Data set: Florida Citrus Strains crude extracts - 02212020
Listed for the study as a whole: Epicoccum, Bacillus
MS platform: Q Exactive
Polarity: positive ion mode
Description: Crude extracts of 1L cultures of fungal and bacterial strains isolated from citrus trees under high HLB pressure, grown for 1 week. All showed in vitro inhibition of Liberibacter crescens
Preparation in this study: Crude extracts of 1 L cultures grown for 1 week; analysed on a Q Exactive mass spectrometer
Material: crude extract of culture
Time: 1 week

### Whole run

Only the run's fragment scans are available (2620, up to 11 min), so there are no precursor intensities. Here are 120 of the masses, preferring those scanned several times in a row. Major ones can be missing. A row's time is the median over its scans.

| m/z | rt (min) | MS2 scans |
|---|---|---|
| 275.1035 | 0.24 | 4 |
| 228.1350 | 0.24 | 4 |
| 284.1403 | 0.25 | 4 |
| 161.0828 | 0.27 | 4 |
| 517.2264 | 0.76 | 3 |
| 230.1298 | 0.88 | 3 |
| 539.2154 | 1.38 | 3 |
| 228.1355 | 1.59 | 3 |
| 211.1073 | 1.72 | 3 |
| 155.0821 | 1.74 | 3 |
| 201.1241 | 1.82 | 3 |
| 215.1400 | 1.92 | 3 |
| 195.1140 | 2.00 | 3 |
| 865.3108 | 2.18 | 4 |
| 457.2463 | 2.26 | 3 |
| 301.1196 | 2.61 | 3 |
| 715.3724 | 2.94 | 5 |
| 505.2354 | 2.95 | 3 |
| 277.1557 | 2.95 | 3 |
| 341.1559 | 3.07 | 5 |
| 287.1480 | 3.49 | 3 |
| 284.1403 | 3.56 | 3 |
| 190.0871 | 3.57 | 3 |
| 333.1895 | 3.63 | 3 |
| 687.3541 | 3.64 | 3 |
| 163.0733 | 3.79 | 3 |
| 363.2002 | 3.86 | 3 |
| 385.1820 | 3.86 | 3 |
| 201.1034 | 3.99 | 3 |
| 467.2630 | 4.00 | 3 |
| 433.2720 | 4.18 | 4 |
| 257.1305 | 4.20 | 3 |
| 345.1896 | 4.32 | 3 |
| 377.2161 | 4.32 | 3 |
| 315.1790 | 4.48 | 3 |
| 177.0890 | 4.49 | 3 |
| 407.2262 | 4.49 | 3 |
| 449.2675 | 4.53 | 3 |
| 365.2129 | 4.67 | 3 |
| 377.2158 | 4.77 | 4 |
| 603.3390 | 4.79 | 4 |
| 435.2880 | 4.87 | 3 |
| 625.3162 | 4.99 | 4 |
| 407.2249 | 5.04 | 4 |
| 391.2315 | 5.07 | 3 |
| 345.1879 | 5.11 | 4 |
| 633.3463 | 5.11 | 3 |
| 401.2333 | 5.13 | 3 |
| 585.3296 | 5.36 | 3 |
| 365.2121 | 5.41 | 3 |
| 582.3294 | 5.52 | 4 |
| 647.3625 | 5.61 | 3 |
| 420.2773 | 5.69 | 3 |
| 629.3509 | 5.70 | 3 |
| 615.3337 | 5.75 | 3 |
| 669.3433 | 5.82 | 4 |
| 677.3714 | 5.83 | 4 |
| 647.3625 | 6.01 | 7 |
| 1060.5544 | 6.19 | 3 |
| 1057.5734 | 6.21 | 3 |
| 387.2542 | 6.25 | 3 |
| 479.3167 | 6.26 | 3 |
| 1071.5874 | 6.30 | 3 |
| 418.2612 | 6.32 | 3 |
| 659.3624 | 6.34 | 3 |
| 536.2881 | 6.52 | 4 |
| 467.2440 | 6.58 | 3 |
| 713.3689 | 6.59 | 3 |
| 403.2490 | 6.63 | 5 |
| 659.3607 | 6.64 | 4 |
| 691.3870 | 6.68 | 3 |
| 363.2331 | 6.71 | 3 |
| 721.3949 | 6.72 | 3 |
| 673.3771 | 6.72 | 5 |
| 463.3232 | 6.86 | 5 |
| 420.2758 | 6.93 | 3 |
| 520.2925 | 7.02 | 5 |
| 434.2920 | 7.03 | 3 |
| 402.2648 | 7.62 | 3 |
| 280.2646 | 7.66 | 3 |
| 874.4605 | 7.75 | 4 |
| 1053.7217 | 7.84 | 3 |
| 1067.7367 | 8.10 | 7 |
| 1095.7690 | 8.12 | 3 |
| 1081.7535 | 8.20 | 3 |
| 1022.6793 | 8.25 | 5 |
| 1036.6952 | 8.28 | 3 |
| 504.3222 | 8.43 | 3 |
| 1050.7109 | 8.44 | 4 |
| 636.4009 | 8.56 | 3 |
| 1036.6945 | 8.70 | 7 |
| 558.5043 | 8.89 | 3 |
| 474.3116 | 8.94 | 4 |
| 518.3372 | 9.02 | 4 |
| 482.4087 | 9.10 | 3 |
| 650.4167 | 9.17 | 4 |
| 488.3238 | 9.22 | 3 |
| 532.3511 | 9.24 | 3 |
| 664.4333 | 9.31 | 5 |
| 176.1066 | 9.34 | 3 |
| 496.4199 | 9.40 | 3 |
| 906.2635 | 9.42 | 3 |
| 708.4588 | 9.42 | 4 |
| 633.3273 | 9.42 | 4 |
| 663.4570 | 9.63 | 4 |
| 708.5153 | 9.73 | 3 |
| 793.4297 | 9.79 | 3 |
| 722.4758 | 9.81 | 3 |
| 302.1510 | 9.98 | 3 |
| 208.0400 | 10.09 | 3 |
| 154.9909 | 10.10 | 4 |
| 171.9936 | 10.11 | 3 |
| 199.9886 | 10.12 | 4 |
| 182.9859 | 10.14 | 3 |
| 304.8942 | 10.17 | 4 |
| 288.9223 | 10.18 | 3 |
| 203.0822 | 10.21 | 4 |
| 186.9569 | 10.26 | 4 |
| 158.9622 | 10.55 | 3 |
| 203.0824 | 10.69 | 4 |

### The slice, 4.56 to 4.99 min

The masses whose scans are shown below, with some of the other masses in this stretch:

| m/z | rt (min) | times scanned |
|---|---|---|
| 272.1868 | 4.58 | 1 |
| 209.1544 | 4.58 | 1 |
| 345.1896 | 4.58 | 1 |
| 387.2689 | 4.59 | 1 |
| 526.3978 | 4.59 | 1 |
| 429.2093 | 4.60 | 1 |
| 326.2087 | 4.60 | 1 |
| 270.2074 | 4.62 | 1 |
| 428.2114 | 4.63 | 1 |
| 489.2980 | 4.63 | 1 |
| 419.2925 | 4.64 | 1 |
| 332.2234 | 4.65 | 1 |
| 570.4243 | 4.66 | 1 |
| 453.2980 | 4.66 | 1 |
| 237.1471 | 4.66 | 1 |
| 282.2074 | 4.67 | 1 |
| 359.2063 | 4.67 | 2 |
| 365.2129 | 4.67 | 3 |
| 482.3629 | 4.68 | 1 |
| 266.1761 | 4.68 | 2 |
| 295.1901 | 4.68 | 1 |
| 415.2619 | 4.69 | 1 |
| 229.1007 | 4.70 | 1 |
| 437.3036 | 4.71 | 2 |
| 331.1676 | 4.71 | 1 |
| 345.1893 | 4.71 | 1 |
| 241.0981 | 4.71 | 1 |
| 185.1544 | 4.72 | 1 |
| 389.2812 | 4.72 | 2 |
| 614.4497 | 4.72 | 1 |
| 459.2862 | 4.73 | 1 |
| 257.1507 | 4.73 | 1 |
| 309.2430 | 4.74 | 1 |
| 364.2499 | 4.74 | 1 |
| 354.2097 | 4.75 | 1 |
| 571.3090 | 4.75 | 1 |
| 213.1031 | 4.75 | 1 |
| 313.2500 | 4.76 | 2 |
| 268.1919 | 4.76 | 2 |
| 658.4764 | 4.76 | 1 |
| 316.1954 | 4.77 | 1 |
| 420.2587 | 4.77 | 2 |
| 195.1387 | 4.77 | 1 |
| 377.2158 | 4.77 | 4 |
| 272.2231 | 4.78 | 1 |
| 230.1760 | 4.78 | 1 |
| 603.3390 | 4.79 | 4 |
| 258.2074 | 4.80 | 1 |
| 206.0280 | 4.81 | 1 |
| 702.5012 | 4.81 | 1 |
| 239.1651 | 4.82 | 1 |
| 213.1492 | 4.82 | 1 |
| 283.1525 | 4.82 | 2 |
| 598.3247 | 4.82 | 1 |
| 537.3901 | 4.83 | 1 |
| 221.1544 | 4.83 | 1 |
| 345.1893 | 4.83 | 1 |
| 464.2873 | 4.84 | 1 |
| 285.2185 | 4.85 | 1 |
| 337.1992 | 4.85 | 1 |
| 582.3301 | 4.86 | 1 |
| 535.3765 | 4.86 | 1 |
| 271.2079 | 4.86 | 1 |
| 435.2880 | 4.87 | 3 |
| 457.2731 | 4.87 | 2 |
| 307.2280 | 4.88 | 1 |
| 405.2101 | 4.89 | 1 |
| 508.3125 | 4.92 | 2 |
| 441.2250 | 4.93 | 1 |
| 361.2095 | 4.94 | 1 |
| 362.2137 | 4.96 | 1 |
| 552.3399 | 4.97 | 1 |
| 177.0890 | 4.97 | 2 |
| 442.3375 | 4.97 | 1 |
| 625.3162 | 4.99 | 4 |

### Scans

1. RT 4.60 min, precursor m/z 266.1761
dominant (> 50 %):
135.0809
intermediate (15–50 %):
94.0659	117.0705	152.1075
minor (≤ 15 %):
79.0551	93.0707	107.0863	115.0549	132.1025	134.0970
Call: Ion formula C15H24NO3+; adduct and structure open.
Peak assignments:
m/z 152.1075 C9H14NO+ loss of C6H10O2
m/z 135.0809 C9H11O+ loss of C6H13NO2
m/z 134.0970 C9H12N+ loss of C6H12O3
m/z 132.1025 C6H14NO2+ loss of C9H10O
m/z 117.0705 C9H9+ loss of C6H15NO3
m/z 115.0549 C9H7+
m/z 107.0863 C8H11+ loss of C7H13NO3
m/z 94.0659 C6H8N+ loss of C9H16O3
m/z 93.0707 C7H9+ loss of C8H15NO3
m/z 79.0551 C6H7+ loss of C9H17NO3

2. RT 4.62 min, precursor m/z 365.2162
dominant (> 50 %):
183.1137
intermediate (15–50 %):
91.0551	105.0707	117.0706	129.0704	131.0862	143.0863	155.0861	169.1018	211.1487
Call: The ion at 183.1137 would be the monomer if this is a proton-bound dimer. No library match. Formula: undetermined. By mass alone: 155.0861 C12H11+, 143.0863 C11H11+, 131.0862 C10H11+, 129.0704 C10H9+, 117.0706 C9H9+, 105.0707 C8H9+, 91.0551 C7H7+.

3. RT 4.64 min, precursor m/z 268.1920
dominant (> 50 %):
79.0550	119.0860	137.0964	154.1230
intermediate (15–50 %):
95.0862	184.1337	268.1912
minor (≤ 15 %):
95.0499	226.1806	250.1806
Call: Ion formula C15H26NO3+; adduct and structure open.
Peak assignments:
m/z 268.1912 C15H26NO3+ precursor
m/z 250.1806 C15H24NO2+ loss of H2O
m/z 226.1806 C13H24NO2+ loss of C2H2O
m/z 184.1337 C10H18NO2+ loss of C5H8O
m/z 154.1230 C9H16NO+ loss of C6H10O2
m/z 137.0964 C9H13O+ loss of C6H13NO2
m/z 119.0860 C9H11+ loss of C6H15NO3
m/z 95.0862 C7H11+ loss of C8H15NO3
m/z 95.0499 C6H7O+ loss of C9H19NO2
m/z 79.0550 C6H7+ loss of C9H19NO3

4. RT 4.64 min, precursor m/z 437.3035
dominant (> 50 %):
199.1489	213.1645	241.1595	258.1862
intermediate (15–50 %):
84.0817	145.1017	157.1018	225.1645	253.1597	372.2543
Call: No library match. Formula: undetermined. By mass alone: 157.1018 C12H13+, 145.1017 C11H13+, 84.0817 C5H10N+.

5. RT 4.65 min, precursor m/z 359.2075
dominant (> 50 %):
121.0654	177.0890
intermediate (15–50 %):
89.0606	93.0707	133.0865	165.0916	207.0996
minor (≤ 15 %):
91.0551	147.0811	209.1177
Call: Tentatively OCCOCCOCCOCCOCCOCCOc1ccccc1 (C18H30O7, [M+H]+).
Peak assignments:
m/z 209.1177 C12H17O3+ loss of C6H14O4
m/z 165.0916 C10H13O2+ loss of C8H18O5
m/z 147.0811 C10H11O+
m/z 133.0865 C6H13O3+
m/z 121.0654 C8H9O+
m/z 93.0707 C7H9+
m/z 91.0551 C7H7+
m/z 89.0606 C4H9O2+
Chance of each structure for C18H30O7 [M+H]+:
0.64 OCCOCCOCCOCCOCCOCCOc1ccccc1
0.36 not listed

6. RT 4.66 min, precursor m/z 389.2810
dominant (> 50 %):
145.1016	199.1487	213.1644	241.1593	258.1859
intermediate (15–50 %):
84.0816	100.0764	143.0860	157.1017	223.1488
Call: The ion is best explained as C23H37N2O3+.
Peak assignments:
m/z 258.1859 C17H24NO+ loss of C6H13NO2
m/z 241.1593 C17H21O+ loss of C6H16N2O2
m/z 213.1644 C16H21+ loss of C7H16N2O3
m/z 199.1487 C15H19+ loss of C8H18N2O3
m/z 157.1017 C12H13+
m/z 145.1016 C11H13+
m/z 143.0860 C11H11+
m/z 100.0764 C5H10NO+
m/z 84.0816 C5H10N+

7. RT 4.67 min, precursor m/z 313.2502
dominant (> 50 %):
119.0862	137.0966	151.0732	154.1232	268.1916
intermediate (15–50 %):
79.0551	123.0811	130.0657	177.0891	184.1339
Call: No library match. Candidate ion formulas, none certain: C17H33N2O3+, score 0.48. Neutral losses: C2H7N to 268.1916. By mass alone: 154.1232 C9H16NO+, 137.0966 C9H13O+, 123.0811 C8H11O+, 119.0862 C9H11+, 79.0551 C6H7+.

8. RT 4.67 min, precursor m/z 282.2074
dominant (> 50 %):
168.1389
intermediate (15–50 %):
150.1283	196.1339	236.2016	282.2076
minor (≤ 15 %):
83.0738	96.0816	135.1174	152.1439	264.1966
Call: Ion C16H28NO3+, likely [M+H]+ of C16H27NO3; structure open.
Peak assignments:
m/z 282.2076 C16H28NO3+ precursor
m/z 264.1966 C16H26NO2+ loss of H2O
m/z 236.2016 C15H26NO+ loss of CH2O2
m/z 196.1339 C11H18NO2+ loss of C5H10O
m/z 168.1389 C10H18NO+ loss of C6H10O2
m/z 152.1439 C10H18N+ loss of C6H10O3
m/z 150.1283 C10H16N+ loss of C6H12O3
m/z 135.1174 C10H15+ loss of C6H13NO3
m/z 96.0816 C6H10N+ loss of C10H18O3

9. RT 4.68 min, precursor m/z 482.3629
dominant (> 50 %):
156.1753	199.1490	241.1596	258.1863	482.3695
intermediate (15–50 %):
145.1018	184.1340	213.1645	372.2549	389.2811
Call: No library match. Candidate ion formulas, none certain: C31H48NO3+, score 0.34. By mass alone: 156.1753 C10H22N+, 145.1018 C11H13+.

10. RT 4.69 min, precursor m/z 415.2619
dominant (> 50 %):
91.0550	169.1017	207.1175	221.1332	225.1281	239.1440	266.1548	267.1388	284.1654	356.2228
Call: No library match. Candidate ion formulas, none certain: C24H35N2O4+, score 0.53; C19H40N2NaO4S+, score 0.13. Assuming C24H35N2O4+: assigned ions: 356.2228 C22H30NO3+, 284.1654 C18H22NO2+, 267.1388 C18H19O2+, 266.1548 C18H20NO+, 239.1440 C17H19O+, 225.1281 C16H17O+, 221.1332 C17H17+, 207.1175 C16H15+, 169.1017 C13H13+, 91.0550 C7H7+.

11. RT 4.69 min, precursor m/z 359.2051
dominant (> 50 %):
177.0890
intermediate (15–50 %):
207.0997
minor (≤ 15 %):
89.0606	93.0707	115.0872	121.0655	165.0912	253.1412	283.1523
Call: Ion formula C14H27N6O5+; adduct and structure open.
Peak assignments:
m/z 177.0890 C7H9N6+
m/z 121.0655 C8H9O+

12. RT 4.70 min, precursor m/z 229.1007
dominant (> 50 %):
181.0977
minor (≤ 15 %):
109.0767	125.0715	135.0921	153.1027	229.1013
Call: Ion C10H17N2O2S+, likely [M+H]+ of C10H16N2O2S; structure open.
Peak assignments:
m/z 229.1013 C10H17N2O2S+ precursor
m/z 181.0977 C9H13N2O2+ loss of CH4S
m/z 153.1027 C8H13N2O+ loss of C2H4OS
m/z 125.0715 C6H9N2O+ loss of C4H8OS
Chance of each structure for C10H16N2O2S [M+H]+:
0.35 cyclo(methionylpropyl), CSCCC1NC(=O)C2CCCN2C1=O
0.65 not listed

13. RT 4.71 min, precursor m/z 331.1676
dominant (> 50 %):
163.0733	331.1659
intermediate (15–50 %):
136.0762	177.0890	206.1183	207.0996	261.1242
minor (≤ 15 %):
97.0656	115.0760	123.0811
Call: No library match. Formula: undetermined. By mass alone: 136.0762 C8H10NO+, 123.0811 C8H11O+, 115.0760 C6H11O2+, 97.0656 C6H9O+.

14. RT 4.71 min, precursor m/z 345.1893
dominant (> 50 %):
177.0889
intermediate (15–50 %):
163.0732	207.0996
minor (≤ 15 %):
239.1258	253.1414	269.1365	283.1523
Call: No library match. Candidate ion formulas, none certain: C15H30NaO7+, score 0.30.

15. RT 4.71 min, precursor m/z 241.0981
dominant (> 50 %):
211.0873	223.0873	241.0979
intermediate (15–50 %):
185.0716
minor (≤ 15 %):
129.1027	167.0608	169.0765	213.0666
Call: Ion C14H13N2O2+, likely [M+H]+ of C14H12N2O2; structure open.
Peak assignments:
m/z 241.0979 C14H13N2O2+ precursor
m/z 223.0873 C14H11N2O+ loss of H2O
m/z 213.0666 C12H9N2O2+ loss of C2H4
m/z 211.0873 C13H11N2O+ loss of CH2O
m/z 185.0716 C11H9N2O+ loss of C3H4O
Chance of each structure for C14H12N2O2 [M+H]+:
0.21 3-hydroxy-1-(9H-pyrido[3,4-b]indol-1-yl)propan-1-one, O=C(CCO)c1nccc2c1[nH]c1ccccc12 (in silico)
0.79 not listed

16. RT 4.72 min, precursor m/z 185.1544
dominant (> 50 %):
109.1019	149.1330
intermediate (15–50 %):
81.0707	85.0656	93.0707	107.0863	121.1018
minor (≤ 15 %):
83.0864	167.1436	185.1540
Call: Tentative: delta-Undecalactone (C11H20O2, [M+H]+), CCCCCCC1CCCC(=O)O1, or a close isomer. Ambiguous: gamma-Undecalactone (CCCCCCCC1CCC(=O)O1) fits too.
Peak assignments:
m/z 185.1540 C11H21O2+ precursor
m/z 167.1436 C11H19O+ loss of H2O
m/z 149.1330 C11H17+ loss of 2 H2O
m/z 121.1018 C9H13+
m/z 109.1019 C8H13+ loss of C3H8O2
m/z 107.0863 C8H11+
m/z 93.0707 C7H9+
m/z 83.0864 C6H11+ loss of C5H10O2
m/z 81.0707 C6H9+ loss of C5H12O2

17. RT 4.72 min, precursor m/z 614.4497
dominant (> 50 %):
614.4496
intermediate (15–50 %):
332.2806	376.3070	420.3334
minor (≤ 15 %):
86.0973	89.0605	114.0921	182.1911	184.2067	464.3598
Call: Tentative composition C30H64NO11+.
Peak assignments:
m/z 614.4496 C30H64NO11+ precursor
m/z 464.3598 C24H50NO7+ loss of C6H14O4
m/z 420.3334 C22H46NO6+ loss of C8H18O5
m/z 376.3070 C20H42NO5+
m/z 332.2806 C18H38NO4+
m/z 184.2067 C12H26N+
m/z 182.1911 C12H24N+
m/z 114.0921 C6H12NO+
m/z 89.0605 C4H9O2+
m/z 86.0973 C5H12N+

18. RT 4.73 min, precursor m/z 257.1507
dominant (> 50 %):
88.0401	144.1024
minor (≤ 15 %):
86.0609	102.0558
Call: Tentative composition C12H21N2O4+.
Peak assignments:
m/z 144.1024 C7H14NO2+ loss of C5H7NO2
m/z 88.0401 C3H6NO2+ loss of C9H15NO2
m/z 86.0609 C4H8NO+ loss of C8H13NO3

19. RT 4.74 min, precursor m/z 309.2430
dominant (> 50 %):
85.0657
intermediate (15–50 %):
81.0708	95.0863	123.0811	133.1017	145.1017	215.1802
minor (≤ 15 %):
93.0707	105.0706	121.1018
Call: Ion formula C19H33O3+; adduct and structure open.
Peak assignments:
m/z 215.1802 C16H23+
m/z 145.1017 C11H13+
m/z 133.1017 C10H13+ loss of C9H20O3
m/z 123.0811 C8H11O+ loss of C11H22O2
m/z 121.1018 C9H13+ loss of C10H20O3
m/z 105.0706 C8H9+
m/z 95.0863 C7H11+
m/z 93.0707 C7H9+
m/z 85.0657 C5H9O+
m/z 81.0708 C6H9+

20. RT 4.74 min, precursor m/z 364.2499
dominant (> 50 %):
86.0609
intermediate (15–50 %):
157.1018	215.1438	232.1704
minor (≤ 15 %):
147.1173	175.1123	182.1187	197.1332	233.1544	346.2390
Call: Ion formula C21H34NO4+; adduct and structure open.
Peak assignments:
m/z 346.2390 C21H32NO3+ loss of H2O
m/z 233.1544 C15H21O2+ loss of C6H13NO2
m/z 232.1704 C15H22NO+ loss of C6H12O3
m/z 215.1438 C15H19O+ loss of C6H15NO3
m/z 197.1332 C15H17+
m/z 182.1187 C10H16NO2+ loss of C11H18O2
m/z 175.1123 C12H15O+ loss of C9H19NO3
m/z 157.1018 C12H13+
m/z 147.1173 C11H15+
m/z 86.0609 C4H8NO+

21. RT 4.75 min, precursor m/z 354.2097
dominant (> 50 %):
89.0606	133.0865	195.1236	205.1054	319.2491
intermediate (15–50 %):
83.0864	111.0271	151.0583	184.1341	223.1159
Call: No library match. Formula: undetermined. By mass alone: 133.0865 C6H13O3+, 89.0606 C4H9O2+, 83.0864 C6H11+.

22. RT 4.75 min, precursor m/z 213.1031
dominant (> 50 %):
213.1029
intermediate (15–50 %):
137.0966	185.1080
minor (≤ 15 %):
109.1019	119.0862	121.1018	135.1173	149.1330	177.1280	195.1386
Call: Tentative composition C13H13N2O+. Possibly formed in the source.

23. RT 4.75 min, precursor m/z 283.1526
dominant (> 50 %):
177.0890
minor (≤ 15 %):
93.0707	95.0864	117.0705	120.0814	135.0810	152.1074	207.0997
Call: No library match. Candidate ion formulas, none certain: C13H24NaO5+, score 0.10. By mass alone: 135.0810 C9H11O+.

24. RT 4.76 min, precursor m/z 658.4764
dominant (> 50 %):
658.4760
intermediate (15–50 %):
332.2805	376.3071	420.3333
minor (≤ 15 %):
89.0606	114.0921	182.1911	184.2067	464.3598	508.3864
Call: Tentative composition C32H68NO12+.
Peak assignments:
m/z 658.4760 C32H68NO12+ precursor
m/z 508.3864 C26H54NO8+ loss of C6H14O4
m/z 464.3598 C24H50NO7+ loss of C8H18O5
m/z 420.3333 C22H46NO6+
m/z 376.3071 C20H42NO5+
m/z 332.2805 C18H38NO4+
m/z 184.2067 C12H26N+
m/z 182.1911 C12H24N+
m/z 114.0921 C6H12NO+
m/z 89.0606 C4H9O2+
Chance of each structure for C32H67NO12 [M+H]+:
0.16 CCCCCCCCN(CCOCCOCCOCCOCCOCCO)CCOCCOCCOCCOCCOCCO (in silico)
0.84 not listed

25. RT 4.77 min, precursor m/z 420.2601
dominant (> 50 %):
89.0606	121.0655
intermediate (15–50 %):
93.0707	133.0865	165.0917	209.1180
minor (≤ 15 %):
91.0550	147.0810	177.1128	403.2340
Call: Likely OCCOCCOCCOCCOCCOCCOCCOc1ccccc1 (C20H34O8, [M+NH4]+).
Peak assignments:
m/z 403.2340 C20H35O8+ loss of NH3
m/z 209.1180 C12H17O3+
m/z 177.1128 C8H17O4+
m/z 165.0917 C10H13O2+
m/z 147.0810 C10H11O+
m/z 133.0865 C6H13O3+
m/z 121.0655 C8H9O+
m/z 93.0707 C7H9+
m/z 91.0550 C7H7+
m/z 89.0606 C4H9O2+
Chance of each structure for C20H34O8 [M+NH4]+:
0.78 OCCOCCOCCOCCOCCOCCOCCOc1ccccc1
0.22 not listed

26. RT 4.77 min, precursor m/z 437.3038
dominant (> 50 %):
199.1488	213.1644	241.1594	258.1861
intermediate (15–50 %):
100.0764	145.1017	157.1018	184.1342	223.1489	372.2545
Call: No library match. Candidate ion formulas, none certain: C24H41N2O5+, score 0.35. By mass alone: 157.1018 C12H13+, 145.1017 C11H13+, 100.0764 C5H10NO+.

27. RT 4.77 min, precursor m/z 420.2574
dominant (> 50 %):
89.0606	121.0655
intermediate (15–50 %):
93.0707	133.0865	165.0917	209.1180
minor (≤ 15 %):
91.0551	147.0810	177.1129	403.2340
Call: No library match. Candidate ion formulas, none certain: C18H39NNaO8+, score 0.84. Top candidate: [M+Na]+ of C18H39NO8. Assuming C18H39NNaO8+: fragment formulas: 209.1180 C12H17O3+, 177.1129 C8H17O4+, 165.0917 C10H13O2+, 147.0810 C10H11O+, 133.0865 C6H13O3+, 121.0655 C8H9O+, 93.0707 C7H9+, 91.0551 C7H7+, 89.0606 C4H9O2+.

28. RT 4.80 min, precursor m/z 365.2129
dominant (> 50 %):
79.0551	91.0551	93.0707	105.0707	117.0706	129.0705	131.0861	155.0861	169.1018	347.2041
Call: Ion formula C24H29O3+; adduct and structure open.
Peak assignments:
m/z 169.1018 C13H13+ loss of C11H16O3
m/z 155.0861 C12H11+
m/z 131.0861 C10H11+
m/z 129.0705 C10H9+
m/z 117.0706 C9H9+
m/z 105.0707 C8H9+
m/z 93.0707 C7H9+
m/z 91.0551 C7H7+
m/z 79.0551 C6H7+

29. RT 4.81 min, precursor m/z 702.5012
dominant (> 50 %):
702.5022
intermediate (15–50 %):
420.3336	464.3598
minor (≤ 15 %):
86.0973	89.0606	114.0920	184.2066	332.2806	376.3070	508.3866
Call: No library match. Candidate ion formulas, none certain: C38H72NO8S+, score 0.42. By mass alone: 114.0920 C6H12NO+, 89.0606 C4H9O2+, 86.0973 C5H12N+.

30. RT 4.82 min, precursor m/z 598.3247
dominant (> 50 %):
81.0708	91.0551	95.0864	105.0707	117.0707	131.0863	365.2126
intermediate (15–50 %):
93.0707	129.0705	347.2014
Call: Tentative composition C30H48NO11+.
Peak assignments:
m/z 131.0863 C10H11+
m/z 129.0705 C10H9+
m/z 117.0707 C9H9+
m/z 105.0707 C8H9+
m/z 95.0864 C7H11+
m/z 93.0707 C7H9+
m/z 91.0551 C7H7+
m/z 81.0708 C6H9+

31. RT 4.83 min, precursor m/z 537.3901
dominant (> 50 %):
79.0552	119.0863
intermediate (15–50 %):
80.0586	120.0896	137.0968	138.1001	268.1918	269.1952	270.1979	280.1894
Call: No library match. Formula: undetermined. By mass alone: 137.0968 C9H13O+, 119.0863 C9H11+, 79.0552 C6H7+.

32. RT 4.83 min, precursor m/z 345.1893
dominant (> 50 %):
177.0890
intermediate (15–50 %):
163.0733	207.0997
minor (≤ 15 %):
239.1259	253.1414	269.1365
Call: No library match. Candidate ion formulas, none certain: C15H30NaO7+, score 0.26.

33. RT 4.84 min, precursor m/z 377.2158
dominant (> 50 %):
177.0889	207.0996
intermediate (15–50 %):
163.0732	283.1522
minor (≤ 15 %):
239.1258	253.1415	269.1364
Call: C14H28N6O6, [M+H]+, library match (level 2). SMILES COCN(CO)c1nc(N(COC)COC)nc(N(COC)COC)n1.
Peak assignments:
m/z 283.1522 C11H19N6O3+
m/z 253.1415 C9H21N2O6+ loss of C5H8N4
m/z 239.1258 C8H19N2O6+ loss of C6H10N4
m/z 207.0996 C8H11N6O+
m/z 177.0889 C7H9N6+
m/z 163.0732 C6H7N6+

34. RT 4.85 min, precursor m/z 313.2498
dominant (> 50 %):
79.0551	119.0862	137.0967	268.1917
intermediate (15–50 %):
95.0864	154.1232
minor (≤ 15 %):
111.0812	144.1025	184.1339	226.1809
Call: Ion formula C17H33N2O3+; adduct and structure open. This ion alone may not settle the call.
Peak assignments:
m/z 268.1917 C15H26NO3+ loss of C2H7N
m/z 226.1809 C13H24NO2+ loss of C4H9NO
m/z 184.1339 C10H18NO2+ loss of C7H15NO
m/z 154.1232 C9H16NO+ loss of C8H17NO2
m/z 144.1025 C7H14NO2+ loss of C10H19NO
m/z 137.0967 C9H13O+ loss of C8H20N2O2
m/z 119.0862 C9H11+
m/z 111.0812 C7H11O+
m/z 95.0864 C7H11+
m/z 79.0551 C6H7+

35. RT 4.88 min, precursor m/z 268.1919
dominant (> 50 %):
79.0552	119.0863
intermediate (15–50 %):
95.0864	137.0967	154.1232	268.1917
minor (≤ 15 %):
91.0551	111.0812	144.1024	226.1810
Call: Ion formula C15H26NO3+; adduct and structure open.
Peak assignments:
m/z 268.1917 C15H26NO3+ precursor
m/z 226.1810 C13H24NO2+ loss of C2H2O
m/z 154.1232 C9H16NO+ loss of C6H10O2
m/z 144.1024 C7H14NO2+ loss of C8H12O
m/z 137.0967 C9H13O+ loss of C6H13NO2
m/z 119.0863 C9H11+ loss of C6H15NO3
m/z 111.0812 C7H11O+ loss of C8H15NO2
m/z 95.0864 C7H11+ loss of C8H15NO3
m/z 91.0551 C7H7+ loss of C8H19NO3
m/z 79.0552 C6H7+ loss of C9H19NO3

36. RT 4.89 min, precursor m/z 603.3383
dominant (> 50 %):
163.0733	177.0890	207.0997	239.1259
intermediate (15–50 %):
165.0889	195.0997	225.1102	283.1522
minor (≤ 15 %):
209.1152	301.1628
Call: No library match. Candidate ion formulas, none certain: C28H52NaO12+, score 0.10.

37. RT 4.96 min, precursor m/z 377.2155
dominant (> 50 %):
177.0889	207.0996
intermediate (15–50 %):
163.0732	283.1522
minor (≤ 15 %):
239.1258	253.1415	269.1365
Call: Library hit: COCN(CO)c1nc(N(COC)COC)nc(N(COC)COC)n1; C14H28N6O6; [M+H]+. Stereochemistry is not determined.
Peak assignments:
m/z 283.1522 C11H19N6O3+
m/z 253.1415 C9H21N2O6+ loss of C5H8N4
m/z 239.1258 C8H19N2O6+ loss of C6H10N4
m/z 207.0996 C8H11N6O+
m/z 177.0889 C7H9N6+
m/z 163.0732 C6H7N6+

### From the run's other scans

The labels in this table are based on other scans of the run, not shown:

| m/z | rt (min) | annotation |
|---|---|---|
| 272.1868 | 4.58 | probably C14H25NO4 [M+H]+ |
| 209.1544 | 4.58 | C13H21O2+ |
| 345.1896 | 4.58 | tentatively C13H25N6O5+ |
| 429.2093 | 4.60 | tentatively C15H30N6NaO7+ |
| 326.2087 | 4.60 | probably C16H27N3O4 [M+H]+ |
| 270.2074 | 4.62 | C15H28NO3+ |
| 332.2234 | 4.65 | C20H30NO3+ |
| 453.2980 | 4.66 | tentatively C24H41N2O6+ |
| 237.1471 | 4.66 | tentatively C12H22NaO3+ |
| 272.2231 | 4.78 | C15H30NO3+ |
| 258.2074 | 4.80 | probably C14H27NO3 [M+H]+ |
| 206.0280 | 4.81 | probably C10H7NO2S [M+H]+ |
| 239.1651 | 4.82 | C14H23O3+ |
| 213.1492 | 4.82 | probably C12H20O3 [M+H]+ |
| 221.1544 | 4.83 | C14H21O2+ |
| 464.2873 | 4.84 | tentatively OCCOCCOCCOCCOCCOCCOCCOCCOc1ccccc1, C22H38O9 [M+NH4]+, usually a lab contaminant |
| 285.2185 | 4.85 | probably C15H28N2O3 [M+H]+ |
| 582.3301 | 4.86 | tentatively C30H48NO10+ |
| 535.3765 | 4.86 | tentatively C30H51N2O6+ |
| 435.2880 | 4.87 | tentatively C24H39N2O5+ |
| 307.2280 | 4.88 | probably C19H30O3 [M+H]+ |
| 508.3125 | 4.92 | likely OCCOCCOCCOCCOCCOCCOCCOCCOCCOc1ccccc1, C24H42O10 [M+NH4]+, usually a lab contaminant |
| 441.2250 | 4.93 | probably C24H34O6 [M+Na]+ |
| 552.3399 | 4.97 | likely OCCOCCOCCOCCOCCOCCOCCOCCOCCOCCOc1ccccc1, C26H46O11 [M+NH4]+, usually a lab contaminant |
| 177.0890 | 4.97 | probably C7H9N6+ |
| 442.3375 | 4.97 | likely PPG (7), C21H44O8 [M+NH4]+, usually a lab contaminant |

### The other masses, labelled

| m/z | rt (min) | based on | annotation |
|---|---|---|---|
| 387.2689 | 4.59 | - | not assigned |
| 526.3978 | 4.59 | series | probably a PEG-type polymer or detergent, one of a series 44.026 Da apart in neutral mass |
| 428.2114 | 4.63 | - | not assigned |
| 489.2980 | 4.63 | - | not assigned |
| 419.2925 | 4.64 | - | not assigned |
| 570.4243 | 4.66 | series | probably a PEG-type polymer or detergent, one of a series 44.026 Da apart in neutral mass |
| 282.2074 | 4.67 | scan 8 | probably C16H27NO3 [M+H]+ |
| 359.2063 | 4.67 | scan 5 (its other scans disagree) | tentatively OCCOCCOCCOCCOCCOCCOc1ccccc1, C18H30O7 [M+H]+, usually a lab contaminant |
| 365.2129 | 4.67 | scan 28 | C24H29O3+ |
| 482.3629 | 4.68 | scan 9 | not assigned |
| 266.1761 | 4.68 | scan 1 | C15H24NO3+ |
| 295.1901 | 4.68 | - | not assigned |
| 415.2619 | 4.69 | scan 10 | not assigned |
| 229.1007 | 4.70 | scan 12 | probably C10H16N2O2S [M+H]+ |
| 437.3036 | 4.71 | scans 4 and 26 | not assigned |
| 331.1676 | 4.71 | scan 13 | not assigned |
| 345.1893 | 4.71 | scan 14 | not assigned |
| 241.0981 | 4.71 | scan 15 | probably C14H12N2O2 [M+H]+ |
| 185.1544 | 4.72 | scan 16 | tentatively delta-Undecalactone or an isomer, C11H20O2 [M+H]+ |
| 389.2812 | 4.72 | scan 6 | C23H37N2O3+ |
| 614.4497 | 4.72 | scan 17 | tentatively C30H64NO11+, in a PEG-type series, so probably a contaminant |
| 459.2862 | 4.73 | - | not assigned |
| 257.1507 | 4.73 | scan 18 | tentatively C12H21N2O4+ |
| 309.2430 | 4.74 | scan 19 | C19H33O3+ |
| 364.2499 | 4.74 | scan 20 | C21H34NO4+ |
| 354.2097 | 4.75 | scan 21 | not assigned |
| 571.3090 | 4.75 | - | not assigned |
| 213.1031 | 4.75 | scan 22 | tentatively C13H13N2O+ |
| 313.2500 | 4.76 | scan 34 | probably C17H33N2O3+ |
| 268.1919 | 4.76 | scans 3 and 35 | C15H26NO3+ |
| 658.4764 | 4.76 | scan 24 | tentatively C32H68NO12+, in a PEG-type series, so probably a contaminant |
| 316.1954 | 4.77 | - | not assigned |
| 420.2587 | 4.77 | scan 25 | likely OCCOCCOCCOCCOCCOCCOCCOc1ccccc1, C20H34O8 [M+NH4]+, usually a lab contaminant |
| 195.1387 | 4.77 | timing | probably [M+H-H2O]+ of the molecule that gives 213.1492 (C12H20O3) |
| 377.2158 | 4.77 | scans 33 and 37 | putatively COCN(CO)c1nc(N(COC)COC)nc(N(COC)COC)n1, C14H28N6O6 [M+H]+, usually a lab contaminant |
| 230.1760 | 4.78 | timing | probably [M+NH4]+ of the molecule that gives 213.1492 (C12H20O3) |
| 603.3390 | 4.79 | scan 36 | not assigned |
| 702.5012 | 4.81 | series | probably a PEG-type polymer or detergent, one of a series 44.026 Da apart in neutral mass |
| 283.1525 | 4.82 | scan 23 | not assigned |
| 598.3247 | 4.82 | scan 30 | tentatively C30H48NO11+ |
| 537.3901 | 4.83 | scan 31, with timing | probably [2M+Na]+ of the molecule that gives 258.2074 (C14H27NO3) |
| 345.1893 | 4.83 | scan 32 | not assigned |
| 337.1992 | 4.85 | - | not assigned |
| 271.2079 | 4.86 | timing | probably [M+H-2H2O]+ of the molecule that gives 307.2280 (C19H30O3) |
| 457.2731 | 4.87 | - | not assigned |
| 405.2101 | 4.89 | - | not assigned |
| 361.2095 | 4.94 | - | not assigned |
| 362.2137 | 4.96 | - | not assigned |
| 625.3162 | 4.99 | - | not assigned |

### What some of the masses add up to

- At 4.80 min, 2 masses probably come from one molecule, C14H27NO3: 258.2074 [M+H]+ and 537.3901 [2M+Na]+.
- At 4.82 min, 3 masses probably come from one molecule, C12H20O3: 213.1492 [M+H]+, 230.1760 [M+NH4]+ and 195.1387 [M+H-H2O]+.
- At 4.88 min, 2 masses probably come from one molecule, C19H30O3: 307.2280 [M+H]+ and 271.2079 [M+H-2H2O]+.